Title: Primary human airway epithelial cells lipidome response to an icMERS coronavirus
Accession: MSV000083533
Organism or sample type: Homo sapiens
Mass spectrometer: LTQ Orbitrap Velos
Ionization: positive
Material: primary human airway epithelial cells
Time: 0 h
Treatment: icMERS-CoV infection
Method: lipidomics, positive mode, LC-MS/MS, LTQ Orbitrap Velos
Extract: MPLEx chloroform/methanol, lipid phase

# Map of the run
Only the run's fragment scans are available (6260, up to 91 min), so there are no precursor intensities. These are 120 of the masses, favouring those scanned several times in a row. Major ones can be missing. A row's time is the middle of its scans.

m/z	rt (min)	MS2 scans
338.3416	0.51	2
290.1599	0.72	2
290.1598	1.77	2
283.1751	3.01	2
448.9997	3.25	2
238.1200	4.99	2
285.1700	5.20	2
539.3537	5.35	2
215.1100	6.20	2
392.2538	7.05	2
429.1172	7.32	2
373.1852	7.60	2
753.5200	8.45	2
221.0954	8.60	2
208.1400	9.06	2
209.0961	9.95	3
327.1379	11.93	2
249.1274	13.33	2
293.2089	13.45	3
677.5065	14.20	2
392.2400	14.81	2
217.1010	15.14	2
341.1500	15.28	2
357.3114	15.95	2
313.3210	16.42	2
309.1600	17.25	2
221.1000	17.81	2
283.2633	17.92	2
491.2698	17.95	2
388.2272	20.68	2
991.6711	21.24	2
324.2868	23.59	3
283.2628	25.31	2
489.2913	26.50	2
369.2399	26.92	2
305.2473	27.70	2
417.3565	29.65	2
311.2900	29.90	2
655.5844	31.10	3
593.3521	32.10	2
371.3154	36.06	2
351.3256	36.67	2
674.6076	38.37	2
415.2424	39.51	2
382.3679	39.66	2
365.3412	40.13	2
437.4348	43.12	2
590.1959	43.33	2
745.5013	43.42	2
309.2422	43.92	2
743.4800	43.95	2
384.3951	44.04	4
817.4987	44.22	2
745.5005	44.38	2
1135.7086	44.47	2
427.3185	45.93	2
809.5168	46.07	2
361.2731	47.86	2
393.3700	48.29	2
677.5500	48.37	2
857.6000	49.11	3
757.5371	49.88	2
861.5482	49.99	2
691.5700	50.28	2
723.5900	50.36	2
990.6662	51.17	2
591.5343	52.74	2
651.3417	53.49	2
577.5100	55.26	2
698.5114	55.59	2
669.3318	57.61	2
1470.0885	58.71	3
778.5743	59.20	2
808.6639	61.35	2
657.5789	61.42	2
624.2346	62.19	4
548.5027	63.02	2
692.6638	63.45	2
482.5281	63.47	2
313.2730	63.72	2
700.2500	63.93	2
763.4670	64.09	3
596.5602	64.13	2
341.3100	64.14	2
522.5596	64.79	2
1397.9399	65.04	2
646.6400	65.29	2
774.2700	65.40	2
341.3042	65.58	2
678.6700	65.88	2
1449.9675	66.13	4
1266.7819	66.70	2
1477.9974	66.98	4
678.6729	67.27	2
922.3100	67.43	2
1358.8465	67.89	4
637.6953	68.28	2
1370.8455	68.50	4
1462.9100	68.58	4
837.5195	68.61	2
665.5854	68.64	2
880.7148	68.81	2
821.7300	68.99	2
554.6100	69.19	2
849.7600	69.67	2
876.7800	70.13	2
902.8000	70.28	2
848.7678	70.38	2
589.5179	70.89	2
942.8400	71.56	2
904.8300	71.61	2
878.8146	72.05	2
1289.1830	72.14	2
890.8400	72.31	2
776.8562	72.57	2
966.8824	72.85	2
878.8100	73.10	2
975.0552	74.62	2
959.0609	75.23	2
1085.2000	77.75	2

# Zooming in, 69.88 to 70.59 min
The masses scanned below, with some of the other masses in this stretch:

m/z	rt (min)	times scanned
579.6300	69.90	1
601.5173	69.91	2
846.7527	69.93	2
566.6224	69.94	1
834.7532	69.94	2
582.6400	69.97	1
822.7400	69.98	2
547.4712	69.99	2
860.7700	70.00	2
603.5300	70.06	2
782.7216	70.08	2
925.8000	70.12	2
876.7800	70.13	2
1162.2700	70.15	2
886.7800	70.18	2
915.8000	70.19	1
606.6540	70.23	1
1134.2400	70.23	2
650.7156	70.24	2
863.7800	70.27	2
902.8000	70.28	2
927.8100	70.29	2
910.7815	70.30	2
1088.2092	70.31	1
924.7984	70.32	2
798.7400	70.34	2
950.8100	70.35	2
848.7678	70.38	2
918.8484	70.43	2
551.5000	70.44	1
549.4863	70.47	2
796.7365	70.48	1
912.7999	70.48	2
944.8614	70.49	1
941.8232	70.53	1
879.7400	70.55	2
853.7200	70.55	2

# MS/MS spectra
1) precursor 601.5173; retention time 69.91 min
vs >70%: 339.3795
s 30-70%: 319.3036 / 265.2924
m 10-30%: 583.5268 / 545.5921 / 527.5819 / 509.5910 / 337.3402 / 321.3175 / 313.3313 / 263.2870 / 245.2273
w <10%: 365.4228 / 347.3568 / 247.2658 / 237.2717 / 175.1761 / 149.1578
Tentative composition C39H69O4+. Much of the strong signal is not assigned to this ion.

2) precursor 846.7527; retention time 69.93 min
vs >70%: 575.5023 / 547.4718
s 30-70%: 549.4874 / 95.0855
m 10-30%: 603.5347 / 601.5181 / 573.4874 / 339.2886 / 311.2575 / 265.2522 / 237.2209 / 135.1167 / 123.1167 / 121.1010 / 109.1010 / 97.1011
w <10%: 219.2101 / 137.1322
Lipid: TG 50:3 (C53H96O6, [M+NH4]+).
Fragment ions:
- 95.0855: C7H11+
- 97.1011: C7H13+
- 109.1010: C8H13+
- 121.1010: C9H13+
- 123.1167: C9H15+
- 135.1167: C10H15+
- 137.1322: C10H17+
- 219.2101: C16H27+
- 237.2209: C16H29O+
- 265.2522: C18H33O+
- 311.2575: C19H35O3+
- 339.2886: C21H39O3+
- 547.4718: C35H63O4+
- 549.4874: C35H65O4+
- 573.4874: C37H65O4+
- 575.5023: C37H67O4+
- 601.5181: C39H69O4+
- 603.5347: C39H71O4+

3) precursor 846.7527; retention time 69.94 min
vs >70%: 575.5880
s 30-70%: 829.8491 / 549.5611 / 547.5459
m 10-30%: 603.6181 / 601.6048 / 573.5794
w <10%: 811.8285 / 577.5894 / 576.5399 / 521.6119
Ion formula C53H100NO6+; adduct and structure open. This scan alone may not settle the call.

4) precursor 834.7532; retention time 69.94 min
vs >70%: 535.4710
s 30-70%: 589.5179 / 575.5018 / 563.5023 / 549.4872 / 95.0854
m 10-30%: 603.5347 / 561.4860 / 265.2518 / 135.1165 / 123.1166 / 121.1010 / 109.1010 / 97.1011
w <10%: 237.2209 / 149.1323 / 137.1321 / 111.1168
triacylglycerol; TG 49:2; C52H96O6; [M+NH4]+. Only the total of carbons and double bonds is known.
Fragment ions:
- 95.0854: C7H11+
- 97.1011: C7H13+
- 109.1010: C8H13+
- 111.1168: C8H15+
- 121.1010: C9H13+
- 123.1166: C9H15+
- 135.1165: C10H15+
- 137.1321: C10H17+
- 149.1323: C11H17+
- 237.2209: C16H29O+
- 265.2518: C18H33O+
- 535.4710: C34H63O4+
- 549.4872: C35H65O4+
- 561.4860: C36H65O4+
- 563.5023: C36H67O4+
- 575.5018: C37H67O4+
- 589.5179: C38H69O4+
- 603.5347: C39H71O4+

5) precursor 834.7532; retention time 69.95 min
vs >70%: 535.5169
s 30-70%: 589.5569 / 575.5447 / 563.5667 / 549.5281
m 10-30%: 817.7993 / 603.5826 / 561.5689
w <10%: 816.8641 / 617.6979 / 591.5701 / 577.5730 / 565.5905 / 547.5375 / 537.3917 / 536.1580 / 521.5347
Ion formula C52H100NO6+; adduct and structure open. This scan alone may not settle the call.

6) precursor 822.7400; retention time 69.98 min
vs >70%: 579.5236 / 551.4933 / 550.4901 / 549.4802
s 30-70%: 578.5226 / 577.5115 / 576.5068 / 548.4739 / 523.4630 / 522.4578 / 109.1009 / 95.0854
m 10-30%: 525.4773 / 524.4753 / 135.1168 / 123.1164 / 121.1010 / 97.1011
By mass alone: 135.1168 C10H15+, 123.1164 C9H15+, 121.1010 C9H13+, 109.1009 C8H13+, 97.1011 C7H13+, 95.0854 C7H11+.

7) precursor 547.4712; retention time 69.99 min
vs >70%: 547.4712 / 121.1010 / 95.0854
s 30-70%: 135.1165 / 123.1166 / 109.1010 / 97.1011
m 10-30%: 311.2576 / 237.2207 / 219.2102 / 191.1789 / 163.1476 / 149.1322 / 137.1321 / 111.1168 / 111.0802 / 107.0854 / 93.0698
Likely formula C35H64O5 ([M+H-H2O]+, ion C35H63O4+). Confidence 0.92.
Fragment ions:
- 93.0698: C7H9+
- 95.0854: C7H11+
- 97.1011: C7H13+
- 107.0854: C8H11+
- 109.1010: C8H13+
- 111.0802: C7H11O+
- 111.1168: C8H15+
- 121.1010: C9H13+
- 123.1166: C9H15+
- 135.1165: C10H15+
- 137.1321: C10H17+
- 149.1322: C11H17+
- 163.1476: C12H19+
- 191.1789: C14H23+
- 219.2102: C16H27+
- 237.2207: C16H29O+
- 311.2576: C19H35O3+
- 547.4712: precursor

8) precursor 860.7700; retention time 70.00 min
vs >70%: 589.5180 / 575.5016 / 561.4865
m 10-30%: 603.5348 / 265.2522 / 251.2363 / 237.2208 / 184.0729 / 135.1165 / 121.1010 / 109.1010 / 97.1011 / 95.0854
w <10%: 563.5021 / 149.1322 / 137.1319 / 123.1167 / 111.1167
triacylglycerol; TG 51:3; C54H98O6; [M+NH4]+.
Fragment ions:
- 95.0854: C7H11+
- 97.1011: C7H13+
- 109.1010: C8H13+
- 111.1167: C8H15+
- 121.1010: C9H13+
- 123.1167: C9H15+
- 135.1165: C10H15+
- 137.1319: C10H17+
- 149.1322: C11H17+
- 237.2208: C16H29O+
- 251.2363: C17H31O+
- 265.2522: C18H33O+
- 561.4865: C36H65O4+
- 563.5021: C36H67O4+
- 575.5016: C37H67O4+
- 589.5180: C38H69O4+
- 603.5348: C39H71O4+

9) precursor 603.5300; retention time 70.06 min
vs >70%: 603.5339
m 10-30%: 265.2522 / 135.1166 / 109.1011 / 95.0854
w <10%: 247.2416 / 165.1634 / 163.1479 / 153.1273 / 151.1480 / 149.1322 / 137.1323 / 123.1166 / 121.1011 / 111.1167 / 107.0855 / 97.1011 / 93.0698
Likely formula C39H72O5 ([M+H-H2O]+, ion C39H71O4+). Confidence 0.96. Likely class: Glycerolipids.
Fragment ions:
- 93.0698: C7H9+
- 95.0854: C7H11+
- 97.1011: C7H13+
- 107.0855: C8H11+
- 109.1011: C8H13+
- 111.1167: C8H15+
- 121.1011: C9H13+
- 123.1166: C9H15+
- 135.1166: C10H15+
- 137.1323: C10H17+
- 149.1322: C11H17+
- 151.1480: C11H19+
- 153.1273: C10H17O+
- 163.1479: C12H19+
- 165.1634: C12H21+
- 247.2416: C18H31+
- 265.2522: C18H33O+
- 603.5339: precursor

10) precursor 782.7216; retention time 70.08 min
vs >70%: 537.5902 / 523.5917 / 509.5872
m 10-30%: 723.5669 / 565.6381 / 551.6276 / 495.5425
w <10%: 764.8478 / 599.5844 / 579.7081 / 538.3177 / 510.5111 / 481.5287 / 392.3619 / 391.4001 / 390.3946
Tentative composition C48H96NO6+.

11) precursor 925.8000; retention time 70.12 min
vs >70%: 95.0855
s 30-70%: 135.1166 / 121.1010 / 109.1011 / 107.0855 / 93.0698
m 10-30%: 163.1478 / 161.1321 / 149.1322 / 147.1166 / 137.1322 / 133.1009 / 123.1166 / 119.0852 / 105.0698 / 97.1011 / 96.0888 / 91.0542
Tentative composition C59H106NO6+.

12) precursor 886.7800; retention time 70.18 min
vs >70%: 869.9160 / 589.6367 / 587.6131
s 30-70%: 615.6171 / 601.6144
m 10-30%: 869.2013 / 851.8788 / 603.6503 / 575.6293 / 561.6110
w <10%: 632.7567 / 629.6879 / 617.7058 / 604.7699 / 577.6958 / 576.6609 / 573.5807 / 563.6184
Tentative composition C56H104NO6+. This scan alone may not settle the call.

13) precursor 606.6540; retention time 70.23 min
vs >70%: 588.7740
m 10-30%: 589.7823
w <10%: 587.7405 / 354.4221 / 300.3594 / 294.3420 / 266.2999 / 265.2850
Reads as inorganic or metal-containing ion. This scan alone may not settle the call. Confidence 0.78.

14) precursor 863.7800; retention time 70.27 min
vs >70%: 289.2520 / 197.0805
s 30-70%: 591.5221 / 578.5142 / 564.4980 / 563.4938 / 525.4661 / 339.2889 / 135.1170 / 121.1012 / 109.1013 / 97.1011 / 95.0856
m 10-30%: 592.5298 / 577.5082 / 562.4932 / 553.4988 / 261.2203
By mass alone: 135.1170 C10H15+, 121.1012 C9H13+, 109.1013 C8H13+, 97.1011 C7H13+, 95.0856 C7H11+.

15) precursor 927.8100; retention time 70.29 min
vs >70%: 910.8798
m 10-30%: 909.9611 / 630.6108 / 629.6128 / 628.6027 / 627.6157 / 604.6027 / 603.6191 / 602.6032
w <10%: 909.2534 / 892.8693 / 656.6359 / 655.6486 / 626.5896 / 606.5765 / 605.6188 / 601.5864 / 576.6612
Tentative composition C58H107N2O6+. Another ion of the same compound would help confirm this. Much of the strong signal is not assigned to this ion.

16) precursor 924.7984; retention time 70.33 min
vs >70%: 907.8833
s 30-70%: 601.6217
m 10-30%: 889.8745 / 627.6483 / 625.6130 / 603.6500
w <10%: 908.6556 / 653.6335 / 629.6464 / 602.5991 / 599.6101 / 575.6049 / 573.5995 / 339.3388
Tentative composition C59H106NO6+. This scan alone may not settle the call.

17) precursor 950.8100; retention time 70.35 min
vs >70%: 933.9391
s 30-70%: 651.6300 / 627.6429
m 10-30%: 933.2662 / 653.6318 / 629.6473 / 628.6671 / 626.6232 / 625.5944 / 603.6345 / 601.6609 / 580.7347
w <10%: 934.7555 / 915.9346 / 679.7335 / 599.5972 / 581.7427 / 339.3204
Tentative composition C61H108NO6+. This scan alone may not settle the call. Confidence 0.72.
Fragment ions:
- 599.5972: C38H79O4+
- 601.6609: C43H85+
- 625.5944: C43H77O2+
- 626.6232: C43H80NO+
- 627.6429: C44H83O+
- 651.6300: C42H83O4+

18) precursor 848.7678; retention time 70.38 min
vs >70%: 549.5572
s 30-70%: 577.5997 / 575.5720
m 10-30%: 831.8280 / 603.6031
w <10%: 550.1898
Likely formula C53H98O6 ([M+NH4]+, ion C53H102NO6+). This scan alone may not settle the call. Confidence 0.93.
Fragment ions:
- 549.5572: C37H73O2+
- 575.5720: C39H75O2+
- 603.6031: C41H79O2+

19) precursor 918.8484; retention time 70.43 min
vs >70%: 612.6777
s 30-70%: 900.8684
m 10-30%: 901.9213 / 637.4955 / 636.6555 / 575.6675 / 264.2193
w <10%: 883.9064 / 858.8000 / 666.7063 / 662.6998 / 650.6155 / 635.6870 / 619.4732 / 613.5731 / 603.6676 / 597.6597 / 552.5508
Tentative composition C58H112NO6+.

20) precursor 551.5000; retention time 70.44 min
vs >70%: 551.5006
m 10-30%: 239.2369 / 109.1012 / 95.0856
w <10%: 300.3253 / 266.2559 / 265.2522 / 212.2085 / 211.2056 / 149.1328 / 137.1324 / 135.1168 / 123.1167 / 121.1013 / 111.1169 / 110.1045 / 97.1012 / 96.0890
By mass alone: 149.1328 C11H17+, 137.1324 C10H17+, 135.1168 C10H15+, 123.1167 C9H15+, 121.1013 C9H13+, 111.1169 C8H15+, 109.1012 C8H13+, 97.1012 C7H13+, 95.0856 C7H11+. Ranked ion formulas (unconfirmed): C35H67O4+, score 0.20.

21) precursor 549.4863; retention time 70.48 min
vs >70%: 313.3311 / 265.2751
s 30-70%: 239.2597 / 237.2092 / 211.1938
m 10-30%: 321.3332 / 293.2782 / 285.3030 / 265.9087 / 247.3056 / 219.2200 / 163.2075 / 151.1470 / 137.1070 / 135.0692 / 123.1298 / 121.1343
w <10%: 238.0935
Ion formula C35H65O4+; adduct and structure open. This scan alone may not settle the call.

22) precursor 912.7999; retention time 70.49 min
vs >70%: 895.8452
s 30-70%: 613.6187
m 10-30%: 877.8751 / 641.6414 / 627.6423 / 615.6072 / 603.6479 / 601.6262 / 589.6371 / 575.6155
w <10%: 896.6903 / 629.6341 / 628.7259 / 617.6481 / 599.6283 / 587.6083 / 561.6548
Tentative composition C58H106NO6+.

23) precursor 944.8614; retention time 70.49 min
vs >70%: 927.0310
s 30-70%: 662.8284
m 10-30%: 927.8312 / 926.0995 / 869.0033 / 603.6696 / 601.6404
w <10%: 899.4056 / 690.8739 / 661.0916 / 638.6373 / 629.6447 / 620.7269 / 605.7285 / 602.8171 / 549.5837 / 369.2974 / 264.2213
Tentative composition C60H114NO6+.

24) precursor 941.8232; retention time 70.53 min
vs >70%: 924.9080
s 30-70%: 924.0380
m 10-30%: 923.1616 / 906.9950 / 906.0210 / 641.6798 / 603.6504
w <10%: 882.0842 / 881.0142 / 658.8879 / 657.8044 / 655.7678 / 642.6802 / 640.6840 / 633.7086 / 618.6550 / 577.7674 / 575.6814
Tentative composition C59H109N2O6+. Another ion of the same compound would help confirm this. Much of the strong signal is not assigned to this ion.

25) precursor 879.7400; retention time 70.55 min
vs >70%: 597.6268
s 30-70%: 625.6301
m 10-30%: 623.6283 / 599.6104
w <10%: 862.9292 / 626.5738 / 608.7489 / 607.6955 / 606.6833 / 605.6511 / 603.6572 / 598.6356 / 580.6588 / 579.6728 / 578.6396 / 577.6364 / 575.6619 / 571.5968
Tentative composition C55H100NaO6+.
Fragment ions:
- 625.6301: C44H81O+

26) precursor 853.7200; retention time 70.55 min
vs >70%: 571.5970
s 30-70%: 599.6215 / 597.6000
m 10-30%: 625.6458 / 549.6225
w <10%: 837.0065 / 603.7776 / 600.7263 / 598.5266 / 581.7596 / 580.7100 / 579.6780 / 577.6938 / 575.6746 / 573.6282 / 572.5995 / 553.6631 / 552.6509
Ion formula C53H98NaO6+; adduct and structure open. This scan alone may not settle the call.

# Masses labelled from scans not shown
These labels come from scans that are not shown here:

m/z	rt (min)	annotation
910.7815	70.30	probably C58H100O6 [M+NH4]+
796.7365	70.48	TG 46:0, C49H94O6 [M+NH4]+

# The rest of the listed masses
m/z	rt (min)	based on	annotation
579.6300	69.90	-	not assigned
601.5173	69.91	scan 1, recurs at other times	tentatively C39H69O4+ (the spectrum may be mixed) (perhaps background, or a peak's tail)
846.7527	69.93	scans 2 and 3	TG 50:3, C53H96O6 [M+NH4]+
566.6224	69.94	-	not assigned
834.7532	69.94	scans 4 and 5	TG 49:2, C52H96O6 [M+NH4]+
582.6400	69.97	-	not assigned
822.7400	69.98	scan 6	not assigned
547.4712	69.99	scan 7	probably C35H64O5 [M+H-H2O]+
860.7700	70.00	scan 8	TG 51:3, C54H98O6 [M+NH4]+
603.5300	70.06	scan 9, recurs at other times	probably C39H72O5 [M+H-H2O]+ (perhaps background, or a peak's tail)
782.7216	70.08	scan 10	tentatively C48H96NO6+
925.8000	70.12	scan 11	perhaps an isotope peak of C59H106NO6+
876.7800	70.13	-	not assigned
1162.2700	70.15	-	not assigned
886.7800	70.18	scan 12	tentatively C56H104NO6+
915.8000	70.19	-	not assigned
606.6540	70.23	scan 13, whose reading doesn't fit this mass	not assigned
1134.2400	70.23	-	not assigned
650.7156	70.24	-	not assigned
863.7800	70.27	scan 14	not assigned
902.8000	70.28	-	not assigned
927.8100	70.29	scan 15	tentatively C58H107N2O6+ (the spectrum may be mixed)
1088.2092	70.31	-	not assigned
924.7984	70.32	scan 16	tentatively C59H106NO6+
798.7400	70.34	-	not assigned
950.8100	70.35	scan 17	tentatively C61H108NO6+
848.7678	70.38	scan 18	probably C53H98O6 [M+NH4]+
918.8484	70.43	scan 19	tentatively C58H112NO6+
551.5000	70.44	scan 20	not assigned
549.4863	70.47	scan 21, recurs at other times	probably C35H65O4+ (perhaps background, or a peak's tail)
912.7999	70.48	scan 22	tentatively C58H106NO6+
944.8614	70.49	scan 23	tentatively C60H114NO6+
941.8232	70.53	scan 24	tentatively C59H109N2O6+ (the spectrum may be mixed)
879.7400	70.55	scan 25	tentatively C55H100NaO6+
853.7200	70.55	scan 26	probably C53H98NaO6+